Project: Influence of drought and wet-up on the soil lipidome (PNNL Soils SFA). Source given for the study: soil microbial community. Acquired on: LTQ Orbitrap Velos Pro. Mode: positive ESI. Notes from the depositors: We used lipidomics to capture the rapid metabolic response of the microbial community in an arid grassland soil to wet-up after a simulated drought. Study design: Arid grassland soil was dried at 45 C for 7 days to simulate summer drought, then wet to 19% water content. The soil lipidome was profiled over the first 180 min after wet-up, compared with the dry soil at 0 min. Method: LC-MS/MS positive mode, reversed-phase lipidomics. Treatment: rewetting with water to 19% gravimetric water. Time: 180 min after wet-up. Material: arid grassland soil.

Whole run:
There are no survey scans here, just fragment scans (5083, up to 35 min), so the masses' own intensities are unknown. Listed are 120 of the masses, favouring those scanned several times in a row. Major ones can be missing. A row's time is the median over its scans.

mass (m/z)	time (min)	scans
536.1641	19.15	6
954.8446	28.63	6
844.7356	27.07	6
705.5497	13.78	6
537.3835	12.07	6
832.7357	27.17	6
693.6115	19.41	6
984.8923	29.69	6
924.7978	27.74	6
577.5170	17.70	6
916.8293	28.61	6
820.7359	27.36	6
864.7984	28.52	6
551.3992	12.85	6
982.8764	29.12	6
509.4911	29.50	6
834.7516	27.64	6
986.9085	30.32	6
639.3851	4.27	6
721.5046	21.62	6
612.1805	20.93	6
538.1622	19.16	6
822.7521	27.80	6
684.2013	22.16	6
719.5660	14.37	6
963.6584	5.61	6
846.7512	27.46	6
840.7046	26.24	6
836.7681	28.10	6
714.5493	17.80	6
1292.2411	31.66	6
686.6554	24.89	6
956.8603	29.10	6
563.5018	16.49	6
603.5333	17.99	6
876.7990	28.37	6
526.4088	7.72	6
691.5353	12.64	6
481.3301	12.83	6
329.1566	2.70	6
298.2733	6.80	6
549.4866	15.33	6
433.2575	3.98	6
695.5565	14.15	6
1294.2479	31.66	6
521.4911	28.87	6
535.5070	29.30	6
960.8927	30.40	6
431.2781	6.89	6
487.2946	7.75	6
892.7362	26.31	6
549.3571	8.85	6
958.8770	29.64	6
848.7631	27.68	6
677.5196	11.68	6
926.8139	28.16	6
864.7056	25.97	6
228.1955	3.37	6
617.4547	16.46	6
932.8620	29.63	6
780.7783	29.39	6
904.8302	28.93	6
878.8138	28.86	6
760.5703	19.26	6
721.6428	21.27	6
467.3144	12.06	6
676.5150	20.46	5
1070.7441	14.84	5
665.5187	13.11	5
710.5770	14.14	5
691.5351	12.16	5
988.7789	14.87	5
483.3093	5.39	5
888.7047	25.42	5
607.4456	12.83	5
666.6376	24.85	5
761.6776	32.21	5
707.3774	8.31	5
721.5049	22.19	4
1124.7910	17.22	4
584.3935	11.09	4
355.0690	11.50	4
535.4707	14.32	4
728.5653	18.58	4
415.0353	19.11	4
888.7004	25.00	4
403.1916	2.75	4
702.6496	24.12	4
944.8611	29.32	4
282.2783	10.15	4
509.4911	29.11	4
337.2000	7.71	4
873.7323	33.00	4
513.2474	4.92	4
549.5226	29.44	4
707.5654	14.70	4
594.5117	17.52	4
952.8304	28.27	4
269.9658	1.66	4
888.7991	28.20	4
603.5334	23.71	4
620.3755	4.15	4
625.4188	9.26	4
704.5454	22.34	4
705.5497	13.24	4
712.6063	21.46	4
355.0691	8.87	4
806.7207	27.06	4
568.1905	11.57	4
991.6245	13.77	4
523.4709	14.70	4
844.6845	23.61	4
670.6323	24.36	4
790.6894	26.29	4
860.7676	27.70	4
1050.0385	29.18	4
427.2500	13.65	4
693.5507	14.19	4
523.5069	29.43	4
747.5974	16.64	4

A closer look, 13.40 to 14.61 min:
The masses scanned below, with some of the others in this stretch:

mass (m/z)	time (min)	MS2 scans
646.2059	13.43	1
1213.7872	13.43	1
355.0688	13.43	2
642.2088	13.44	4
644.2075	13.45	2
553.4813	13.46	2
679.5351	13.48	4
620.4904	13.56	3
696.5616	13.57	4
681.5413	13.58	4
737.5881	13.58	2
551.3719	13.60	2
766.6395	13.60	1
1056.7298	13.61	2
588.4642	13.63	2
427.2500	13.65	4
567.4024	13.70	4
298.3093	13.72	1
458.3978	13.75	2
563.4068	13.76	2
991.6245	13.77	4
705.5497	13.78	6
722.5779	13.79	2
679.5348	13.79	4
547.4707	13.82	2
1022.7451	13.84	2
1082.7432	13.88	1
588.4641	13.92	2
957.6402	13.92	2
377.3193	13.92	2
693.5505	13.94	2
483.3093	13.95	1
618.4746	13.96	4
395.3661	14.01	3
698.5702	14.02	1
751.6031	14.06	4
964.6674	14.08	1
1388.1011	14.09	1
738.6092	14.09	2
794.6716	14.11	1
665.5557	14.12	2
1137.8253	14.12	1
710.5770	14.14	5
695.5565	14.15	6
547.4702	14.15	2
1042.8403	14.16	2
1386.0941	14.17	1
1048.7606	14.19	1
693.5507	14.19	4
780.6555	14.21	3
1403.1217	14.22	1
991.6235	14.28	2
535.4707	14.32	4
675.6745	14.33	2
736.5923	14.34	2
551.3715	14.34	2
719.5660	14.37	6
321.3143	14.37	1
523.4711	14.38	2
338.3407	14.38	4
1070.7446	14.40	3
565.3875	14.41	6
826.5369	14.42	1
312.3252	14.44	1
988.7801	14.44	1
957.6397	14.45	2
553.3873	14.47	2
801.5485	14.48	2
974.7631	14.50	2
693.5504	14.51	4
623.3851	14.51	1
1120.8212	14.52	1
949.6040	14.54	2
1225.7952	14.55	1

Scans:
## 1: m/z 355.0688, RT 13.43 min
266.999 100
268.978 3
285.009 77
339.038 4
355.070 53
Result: Reads as siloxane background ion.

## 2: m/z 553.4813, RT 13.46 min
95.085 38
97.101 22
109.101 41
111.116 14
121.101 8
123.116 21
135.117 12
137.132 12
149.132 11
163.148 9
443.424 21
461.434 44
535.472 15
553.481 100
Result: Best ion formula, uncertain: C34H65O5+.
Peak formulas, by exact mass: 553.481 C34H65O5+ precursor; 535.472 C34H63O4+ (H2O lost); 461.434 C31H57O2+ (C3H8O3 lost); 443.424 C31H55O+; 163.148 C12H19+; 149.132 C11H17+; 137.132 C10H17+; 135.117 C10H15+; 123.116 C9H15+; 121.101 C9H13+; 111.116 C8H15+; 109.101 C8H13+; 97.101 C7H13+; 95.085 C7H11+

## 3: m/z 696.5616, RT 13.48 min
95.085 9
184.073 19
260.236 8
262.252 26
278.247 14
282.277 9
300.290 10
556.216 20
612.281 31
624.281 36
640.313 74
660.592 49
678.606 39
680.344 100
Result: Fragments with one fitting formula: 95.085 C7H11+. No confident formula. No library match.

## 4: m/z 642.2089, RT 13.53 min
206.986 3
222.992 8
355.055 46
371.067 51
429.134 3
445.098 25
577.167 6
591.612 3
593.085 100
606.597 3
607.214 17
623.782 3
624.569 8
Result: Reads as siloxane background ion. This scan alone may not settle the call.

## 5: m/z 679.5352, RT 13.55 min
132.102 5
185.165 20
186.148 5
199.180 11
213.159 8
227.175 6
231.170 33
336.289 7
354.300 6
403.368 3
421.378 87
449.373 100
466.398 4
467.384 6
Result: Fragments with one fitting formula: 132.102 C6H14NO2+. Ranked ion formulas (unconfirmed): C36H76N2O7P+ 0.34. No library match.

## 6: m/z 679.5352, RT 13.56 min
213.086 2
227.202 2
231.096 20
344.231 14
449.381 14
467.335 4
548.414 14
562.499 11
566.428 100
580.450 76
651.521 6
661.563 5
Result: Ranked ion formulas (unconfirmed): C36H76N2O7P+ 0.19. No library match.

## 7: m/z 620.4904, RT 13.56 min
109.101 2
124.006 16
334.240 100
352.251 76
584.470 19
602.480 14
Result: Tentatively Sulfobacin A, CC(C)CCCCCCCCCCCC(O)CC(=O)NC(CS(=O)(=O)O)C(O)CCCCCCCCCCCC(C)C or a related isomer (C34H69NO6S, [M+H]+). Class: Fatty Acyls.
Peak formulas, by exact mass: 602.480 C34H68NO5S+ (H2O lost); 584.470 C34H66NO4S+ (2 H2O lost); 352.251 C17H38NO4S+; 334.240 C17H36NO3S+; 124.006 C2H6NO3S+

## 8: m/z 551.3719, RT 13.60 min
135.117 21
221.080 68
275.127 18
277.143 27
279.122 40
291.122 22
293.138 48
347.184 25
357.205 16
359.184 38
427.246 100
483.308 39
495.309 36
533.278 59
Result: Best ion formula, uncertain: C35H51O5+.
Peak formulas, by exact mass: 495.309 C31H43O5+ (C4H8 lost); 483.308 C30H43O5+ (C5H8 lost); 427.246 C26H35O5+; 359.184 C21H27O5+; 357.205 C22H29O4+; 347.184 C20H27O5+; 293.138 C16H21O5+; 291.122 C16H19O5+; 279.122 C15H19O5+; 277.143 C16H21O4+; 275.127 C16H19O4+; 221.080 C12H13O4+; 135.117 C10H15+
Ranked candidates for C35H50O5 [M+H]+: CC(C)=CCCC1(C)C(CC=C(C)C)CC2(CC=C(C)C)C(=O)C1(C(=O)C(C)C)C(=O)C1=C2OC(C)(C)C2OC12 (in silico): 0.06; CC(C)=CCCC(C)=CCC12CC3C(C4OC4(C)C)C(CC=C(C)C)(C1=O)C(=O)C(C(=O)C(C)C)(C2=O)C3(C)C: 0.04; none of these: 0.90

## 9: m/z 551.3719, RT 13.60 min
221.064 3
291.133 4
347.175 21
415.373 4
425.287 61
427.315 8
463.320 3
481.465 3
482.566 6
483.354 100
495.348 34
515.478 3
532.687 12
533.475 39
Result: Best ion formula, uncertain: C35H51O5+. This scan alone may not settle the call. Much of the strong signal is not assigned to this ion.

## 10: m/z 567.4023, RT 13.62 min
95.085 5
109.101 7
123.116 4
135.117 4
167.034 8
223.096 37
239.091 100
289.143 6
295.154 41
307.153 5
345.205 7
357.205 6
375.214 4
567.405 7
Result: Tentatively Furoadhyperforin B, CCC(C)C(=O)C12C(=O)C3=C(OC(C(C)(C)O)C3)C(CC=C(C)C)(CC(CC=C(C)C)C1(C)CCC=C(C)C)C2=O or a related isomer (C36H54O5, [M+H]+).
Peak formulas, by exact mass: 567.405 C36H55O5+ precursor; 375.214 C22H31O5+; 357.205 C22H29O4+; 345.205 C21H29O4+; 307.153 C17H23O5+; 295.154 C16H23O5+; 289.143 C17H21O4+; 239.091 C12H15O5+; 223.096 C12H15O4+; 167.034 C8H7O4+; 135.117 C10H15+; 109.101 C8H13+; 95.085 C7H11+

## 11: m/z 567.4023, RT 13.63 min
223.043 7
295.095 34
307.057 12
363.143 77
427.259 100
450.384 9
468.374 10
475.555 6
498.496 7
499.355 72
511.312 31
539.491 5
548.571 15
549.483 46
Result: Composition C36H55O5+; not identified further. This scan alone may not settle the call. Much of the strong signal is not assigned to this ion.

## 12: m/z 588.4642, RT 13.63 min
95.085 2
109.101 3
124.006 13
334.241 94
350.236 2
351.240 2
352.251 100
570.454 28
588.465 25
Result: Tentatively CCCCCCC=CCCCCCCCC(=O)NC(CS(=O)(=O)O)C(O)CCCCCCCCCCCCCC or a related isomer (C33H65NO5S, [M+H]+). Class: Fatty Acyls.
Peak formulas, by exact mass: 588.465 C33H66NO5S+ precursor; 570.454 C33H64NO4S+ (H2O lost); 352.251 C17H38NO4S+; 334.241 C17H36NO3S+; 124.006 C2H6NO3S+

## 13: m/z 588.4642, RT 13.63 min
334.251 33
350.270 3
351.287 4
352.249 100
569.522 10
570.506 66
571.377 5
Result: Tentatively CCCCCCC=CCCCCCCCC(=O)NC(CS(=O)(=O)O)C(O)CCCCCCCCCCCCCC or a related isomer (C33H65NO5S, [M+H]+). Class: Fatty Acyls. This scan alone may not settle the call.
Peak formulas, by exact mass: 352.249 C17H38NO4S+

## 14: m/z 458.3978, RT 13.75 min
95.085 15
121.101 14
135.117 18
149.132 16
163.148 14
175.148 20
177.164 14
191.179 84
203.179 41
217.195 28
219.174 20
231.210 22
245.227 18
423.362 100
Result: Ion C30H52NO2+, likely [M+NH4]+ of C30H48O2; structure open.
Peak formulas, by exact mass: 423.362 C30H47O+ (H2O + NH3 lost); 245.227 C18H29+; 231.210 C17H27+; 219.174 C15H23O+; 217.195 C16H25+; 203.179 C15H23+; 191.179 C14H23+; 177.164 C13H21+; 175.148 C13H19+; 163.148 C12H19+; 149.132 C11H17+; 135.117 C10H15+; 121.101 C9H13+; 95.085 C7H11+

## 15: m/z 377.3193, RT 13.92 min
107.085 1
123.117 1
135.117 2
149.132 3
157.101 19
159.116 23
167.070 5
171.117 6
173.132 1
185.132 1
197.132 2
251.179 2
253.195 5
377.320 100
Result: Composition C28H41+; not identified further.
Peak formulas, by exact mass: 377.320 C28H41+ precursor; 253.195 C19H25+; 251.179 C19H23+; 197.132 C15H17+; 185.132 C14H17+; 173.132 C13H17+; 171.117 C13H15+; 159.116 C12H15+; 157.101 C12H13+; 149.132 C11H17+; 135.117 C10H15+; 123.117 C9H15+; 107.085 C8H11+
Ranked candidates for C28H44O2 [M+H-2H2O]+: CC1=C(C=CC2=CCCC3(C)C2CCC3C(C)C=CC(C)C(C)C)CC(O)CC1O: 0.06; CC(C)C(C)C=CC(C)C1CCC2C3=C(CCC21C)C1(C)CCC(O)CC1(O)C=C3 (in silico): 0.05; none of these: 0.89

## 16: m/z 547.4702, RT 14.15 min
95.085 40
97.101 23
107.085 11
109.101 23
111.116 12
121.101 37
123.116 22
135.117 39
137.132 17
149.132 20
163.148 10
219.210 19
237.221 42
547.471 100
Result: Ion C35H63O4+, likely [M+H-H2O]+ of C35H64O5; structure open. Class: Glycerolipids.
Peak formulas, by exact mass: 547.471 C35H63O4+ precursor; 237.221 C16H29O+; 219.210 C16H27+; 163.148 C12H19+; 149.132 C11H17+; 137.132 C10H17+; 135.117 C10H15+; 123.116 C9H15+; 121.101 C9H13+; 111.116 C8H15+; 109.101 C8H13+; 107.085 C8H11+; 97.101 C7H13+; 95.085 C7H11+

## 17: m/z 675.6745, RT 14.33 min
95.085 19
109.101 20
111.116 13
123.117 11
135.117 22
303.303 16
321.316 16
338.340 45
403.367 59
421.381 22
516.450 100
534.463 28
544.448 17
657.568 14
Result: Best ion formula, uncertain: C44H87N2O2+. This ion alone may not settle the call.

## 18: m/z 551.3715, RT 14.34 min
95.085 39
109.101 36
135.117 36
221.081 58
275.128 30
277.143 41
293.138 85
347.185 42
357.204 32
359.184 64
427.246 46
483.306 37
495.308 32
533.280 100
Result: Best ion formula, uncertain: C35H51O5+.
Peak formulas, by exact mass: 495.308 C31H43O5+ (C4H8 lost); 427.246 C26H35O5+; 359.184 C21H27O5+; 357.204 C22H29O4+; 347.185 C20H27O5+; 293.138 C16H21O5+; 277.143 C16H21O4+; 275.128 C16H19O4+; 221.081 C12H13O4+; 135.117 C10H15+; 109.101 C8H13+; 95.085 C7H11+
Ranked candidates for C35H50O5 [M+H]+: CC(C)=CCCC1(C)C(CC=C(C)C)CC2(CC=C(C)C)C(=O)C1(C(=O)C(C)C)C(=O)C1=C2OC(C)(C)C2OC12 (in silico): 0.06; CC(C)=CCCC(C)=CCC12CC3C(C4OC4(C)C)C(CC=C(C)C)(C1=O)C(=O)C(C(=O)C(C)C)(C2=O)C3(C)C: 0.04; none of these: 0.90

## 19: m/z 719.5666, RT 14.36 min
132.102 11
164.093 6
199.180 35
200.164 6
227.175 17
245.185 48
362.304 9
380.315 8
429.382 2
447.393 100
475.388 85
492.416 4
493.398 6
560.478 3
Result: Fragments with one fitting formula: 132.102 C6H14NO2+. Ranked ion formulas (unconfirmed): C39H80N2O7P+ 0.44. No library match.

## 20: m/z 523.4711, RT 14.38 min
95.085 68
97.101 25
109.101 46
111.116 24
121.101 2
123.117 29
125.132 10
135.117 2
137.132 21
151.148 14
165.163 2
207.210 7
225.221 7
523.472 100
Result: Composition C33H63O4+; not identified further.
Peak formulas, by exact mass: 523.472 C33H63O4+ precursor; 225.221 C15H29O+; 207.210 C15H27+; 151.148 C11H19+; 137.132 C10H17+; 125.132 C9H17+; 123.117 C9H15+; 111.116 C8H15+; 109.101 C8H13+; 97.101 C7H13+; 95.085 C7H11+

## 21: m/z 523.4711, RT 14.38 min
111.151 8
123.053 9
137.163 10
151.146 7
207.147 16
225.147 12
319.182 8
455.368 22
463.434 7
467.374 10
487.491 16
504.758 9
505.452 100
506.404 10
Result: Composition C33H63O4+; not identified further. This scan alone may not settle the call.

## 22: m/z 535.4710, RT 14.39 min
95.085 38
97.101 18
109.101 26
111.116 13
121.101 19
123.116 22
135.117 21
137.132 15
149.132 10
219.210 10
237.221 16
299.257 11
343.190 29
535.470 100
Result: Fragments with one fitting formula: 149.132 C11H17+, 137.132 C10H17+, 135.117 C10H15+, 123.116 C9H15+, 121.101 C9H13+, 111.116 C8H15+, 109.101 C8H13+, 97.101 C7H13+, 95.085 C7H11+. No confident formula. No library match.

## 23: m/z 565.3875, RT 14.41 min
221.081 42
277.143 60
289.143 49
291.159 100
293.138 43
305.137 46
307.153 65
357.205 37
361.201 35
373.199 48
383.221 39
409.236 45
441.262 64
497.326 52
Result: Losses from the precursor: C5H8 to 497.326. Ranked ion formulas (unconfirmed): C36H53O5+ 0.78. Assuming C36H53O5+: fragments: 497.326 C31H45O5+, 441.262 C27H37O5+, 409.236 C26H33O4+, 383.221 C24H31O4+, 373.199 C22H29O5+, 361.201 C21H29O5+, 357.205 C22H29O4+, 307.153 C17H23O5+, 305.137 C17H21O5+, 293.138 C16H21O5+, 291.159 C17H23O4+, 289.143 C17H21O4+, 277.143 C16H21O4+, 221.081 C12H13O4+. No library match.

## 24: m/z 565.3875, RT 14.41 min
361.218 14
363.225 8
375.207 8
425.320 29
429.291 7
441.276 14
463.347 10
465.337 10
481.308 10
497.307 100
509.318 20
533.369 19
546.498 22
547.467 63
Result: Best ion formula, uncertain: C36H53O5+. This scan alone may not settle the call. Much of the strong signal is not assigned to this ion.

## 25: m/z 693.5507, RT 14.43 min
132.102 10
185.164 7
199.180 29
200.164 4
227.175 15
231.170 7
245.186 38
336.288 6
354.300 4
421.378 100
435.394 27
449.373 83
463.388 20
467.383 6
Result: Fragments with one fitting formula: 132.102 C6H14NO2+. Ranked ion formulas (unconfirmed): C37H78N2O7P+ 0.31. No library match.

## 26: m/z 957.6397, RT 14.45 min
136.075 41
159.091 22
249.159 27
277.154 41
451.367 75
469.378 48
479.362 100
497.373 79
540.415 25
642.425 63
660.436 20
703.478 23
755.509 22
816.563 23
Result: Fragments with one fitting formula: 159.091 C10H11N2+, 136.075 C8H10NO+. No confident formula. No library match.

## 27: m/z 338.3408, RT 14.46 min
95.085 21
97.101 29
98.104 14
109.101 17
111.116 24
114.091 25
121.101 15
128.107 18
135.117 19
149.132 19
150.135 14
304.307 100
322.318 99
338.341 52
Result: Composition C22H44NO+; not identified further.

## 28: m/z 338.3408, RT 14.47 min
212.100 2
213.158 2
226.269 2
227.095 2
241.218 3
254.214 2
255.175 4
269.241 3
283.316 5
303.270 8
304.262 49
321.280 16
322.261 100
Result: Best ion formula, uncertain: C22H44NO+. This scan alone may not settle the call. Much of the strong signal is not assigned to this ion.

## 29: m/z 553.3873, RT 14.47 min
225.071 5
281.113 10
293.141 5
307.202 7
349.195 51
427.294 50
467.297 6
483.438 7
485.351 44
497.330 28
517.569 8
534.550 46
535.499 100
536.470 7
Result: Best ion formula, uncertain: C35H53O5+. This scan alone may not settle the call. Much of the strong signal is not assigned to this ion.

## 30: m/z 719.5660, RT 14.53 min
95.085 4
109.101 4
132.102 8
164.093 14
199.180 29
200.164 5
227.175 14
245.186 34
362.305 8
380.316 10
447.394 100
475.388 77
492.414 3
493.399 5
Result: Fragments with one fitting formula: 132.102 C6H14NO2+. Ranked ion formulas (unconfirmed): C39H80N2O7P+ 0.37. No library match.

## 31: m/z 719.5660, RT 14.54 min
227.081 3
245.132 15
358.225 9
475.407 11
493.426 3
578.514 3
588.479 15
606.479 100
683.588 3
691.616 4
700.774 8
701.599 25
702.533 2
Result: Ranked ion formulas (unconfirmed): C39H80N2O7P+ 0.15. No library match.

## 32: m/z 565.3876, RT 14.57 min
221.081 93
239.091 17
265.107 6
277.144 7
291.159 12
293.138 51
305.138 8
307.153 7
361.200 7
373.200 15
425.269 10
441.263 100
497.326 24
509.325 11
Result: Ion C36H53O5+, likely [M+H]+ of C36H52O5; structure open.
Peak formulas, by exact mass: 509.325 C32H45O5+ (C4H8 lost); 497.326 C31H45O5+ (C5H8 lost); 441.263 C27H37O5+; 425.269 C27H37O4+; 373.200 C22H29O5+; 361.200 C21H29O5+; 307.153 C17H23O5+; 305.138 C17H21O5+; 293.138 C16H21O5+; 291.159 C17H23O4+; 277.144 C16H21O4+; 265.107 C14H17O5+; 239.091 C12H15O5+; 221.081 C12H13O4+
Ranked candidates for C36H52O5 [M+H]+: CCC(C)C(=O)C12C(=O)C3=C(OC(C)(C)C4OC34)C(CC=C(C)C)(CC(CC=C(C)C)C1(C)CCC=C(C)C)C2=O (in silico): 0.14; none of these: 0.86

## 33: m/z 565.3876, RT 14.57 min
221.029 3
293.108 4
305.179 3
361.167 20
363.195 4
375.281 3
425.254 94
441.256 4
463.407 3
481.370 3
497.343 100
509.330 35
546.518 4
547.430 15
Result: Best ion formula, uncertain: C36H53O5+. This scan alone may not settle the call.

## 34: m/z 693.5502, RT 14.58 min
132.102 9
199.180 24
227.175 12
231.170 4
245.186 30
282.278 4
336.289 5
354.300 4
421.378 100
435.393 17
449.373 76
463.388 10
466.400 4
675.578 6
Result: Fragments with one fitting formula: 132.102 C6H14NO2+. Ranked ion formulas (unconfirmed): C37H78N2O7P+ 0.21. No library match.

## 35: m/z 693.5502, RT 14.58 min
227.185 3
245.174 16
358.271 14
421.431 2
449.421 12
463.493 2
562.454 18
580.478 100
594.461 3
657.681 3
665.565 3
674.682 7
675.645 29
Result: Ranked ion formulas (unconfirmed): C37H78N2O7P+ 0.08. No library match.

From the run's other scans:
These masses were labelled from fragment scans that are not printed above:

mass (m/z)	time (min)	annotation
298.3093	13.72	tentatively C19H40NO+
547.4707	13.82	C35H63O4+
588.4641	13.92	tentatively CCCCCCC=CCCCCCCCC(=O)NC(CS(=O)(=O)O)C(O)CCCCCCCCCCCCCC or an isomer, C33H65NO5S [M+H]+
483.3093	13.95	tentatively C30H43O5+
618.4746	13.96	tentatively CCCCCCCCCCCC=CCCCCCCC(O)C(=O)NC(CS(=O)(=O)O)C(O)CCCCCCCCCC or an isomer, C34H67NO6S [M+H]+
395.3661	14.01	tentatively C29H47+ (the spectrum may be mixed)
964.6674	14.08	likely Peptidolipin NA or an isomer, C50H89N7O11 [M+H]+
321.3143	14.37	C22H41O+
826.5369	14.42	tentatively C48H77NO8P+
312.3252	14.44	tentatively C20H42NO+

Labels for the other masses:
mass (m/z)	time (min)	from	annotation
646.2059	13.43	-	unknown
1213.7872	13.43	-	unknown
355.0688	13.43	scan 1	probably a siloxane background ion
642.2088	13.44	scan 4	probably a siloxane background ion
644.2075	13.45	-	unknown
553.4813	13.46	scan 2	tentatively C34H65O5+
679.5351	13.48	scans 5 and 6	unknown
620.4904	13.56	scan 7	tentatively Sulfobacin A or an isomer, C34H69NO6S [M+H]+
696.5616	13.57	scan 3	unknown
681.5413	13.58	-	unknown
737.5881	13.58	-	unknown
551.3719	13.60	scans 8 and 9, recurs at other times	tentatively C35H51O5+ (perhaps background, or a peak's tail)
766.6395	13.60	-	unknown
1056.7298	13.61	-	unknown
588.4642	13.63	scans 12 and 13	tentatively CCCCCCC=CCCCCCCCC(=O)NC(CS(=O)(=O)O)C(O)CCCCCCCCCCCCCC or an isomer, C33H65NO5S [M+H]+
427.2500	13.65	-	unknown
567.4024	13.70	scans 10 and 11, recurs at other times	tentatively Furoadhyperforin B or an isomer, C36H54O5 [M+H]+ (perhaps background, or a peak's tail)
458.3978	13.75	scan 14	probably C30H48O2 [M+NH4]+
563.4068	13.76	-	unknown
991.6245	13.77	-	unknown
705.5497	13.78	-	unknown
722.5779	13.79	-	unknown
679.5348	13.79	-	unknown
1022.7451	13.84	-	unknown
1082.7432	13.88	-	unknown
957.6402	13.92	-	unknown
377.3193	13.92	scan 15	C28H41+
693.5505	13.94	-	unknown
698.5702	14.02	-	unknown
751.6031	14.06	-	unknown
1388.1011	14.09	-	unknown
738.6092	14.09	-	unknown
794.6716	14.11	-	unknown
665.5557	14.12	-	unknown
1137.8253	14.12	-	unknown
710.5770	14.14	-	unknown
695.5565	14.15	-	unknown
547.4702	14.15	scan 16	probably C35H64O5 [M+H-H2O]+
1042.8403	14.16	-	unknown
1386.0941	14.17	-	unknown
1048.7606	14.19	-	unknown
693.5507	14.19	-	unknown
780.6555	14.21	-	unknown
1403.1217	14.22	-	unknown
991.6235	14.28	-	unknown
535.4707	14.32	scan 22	unknown
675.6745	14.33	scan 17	tentatively C44H87N2O2+
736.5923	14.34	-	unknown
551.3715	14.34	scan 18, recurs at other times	tentatively C35H51O5+ (perhaps background, or a peak's tail)
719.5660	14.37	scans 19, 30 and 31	unknown
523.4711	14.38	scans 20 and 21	C33H63O4+
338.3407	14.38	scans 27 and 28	probably C22H44NO+
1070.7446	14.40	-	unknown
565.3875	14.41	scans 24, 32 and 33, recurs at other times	probably C36H52O5 [M+H]+ (perhaps background, or a peak's tail)
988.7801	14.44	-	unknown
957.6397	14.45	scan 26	unknown
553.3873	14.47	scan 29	tentatively C35H53O5+ (the spectrum may be mixed)
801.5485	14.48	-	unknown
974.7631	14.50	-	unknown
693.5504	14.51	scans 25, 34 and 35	unknown
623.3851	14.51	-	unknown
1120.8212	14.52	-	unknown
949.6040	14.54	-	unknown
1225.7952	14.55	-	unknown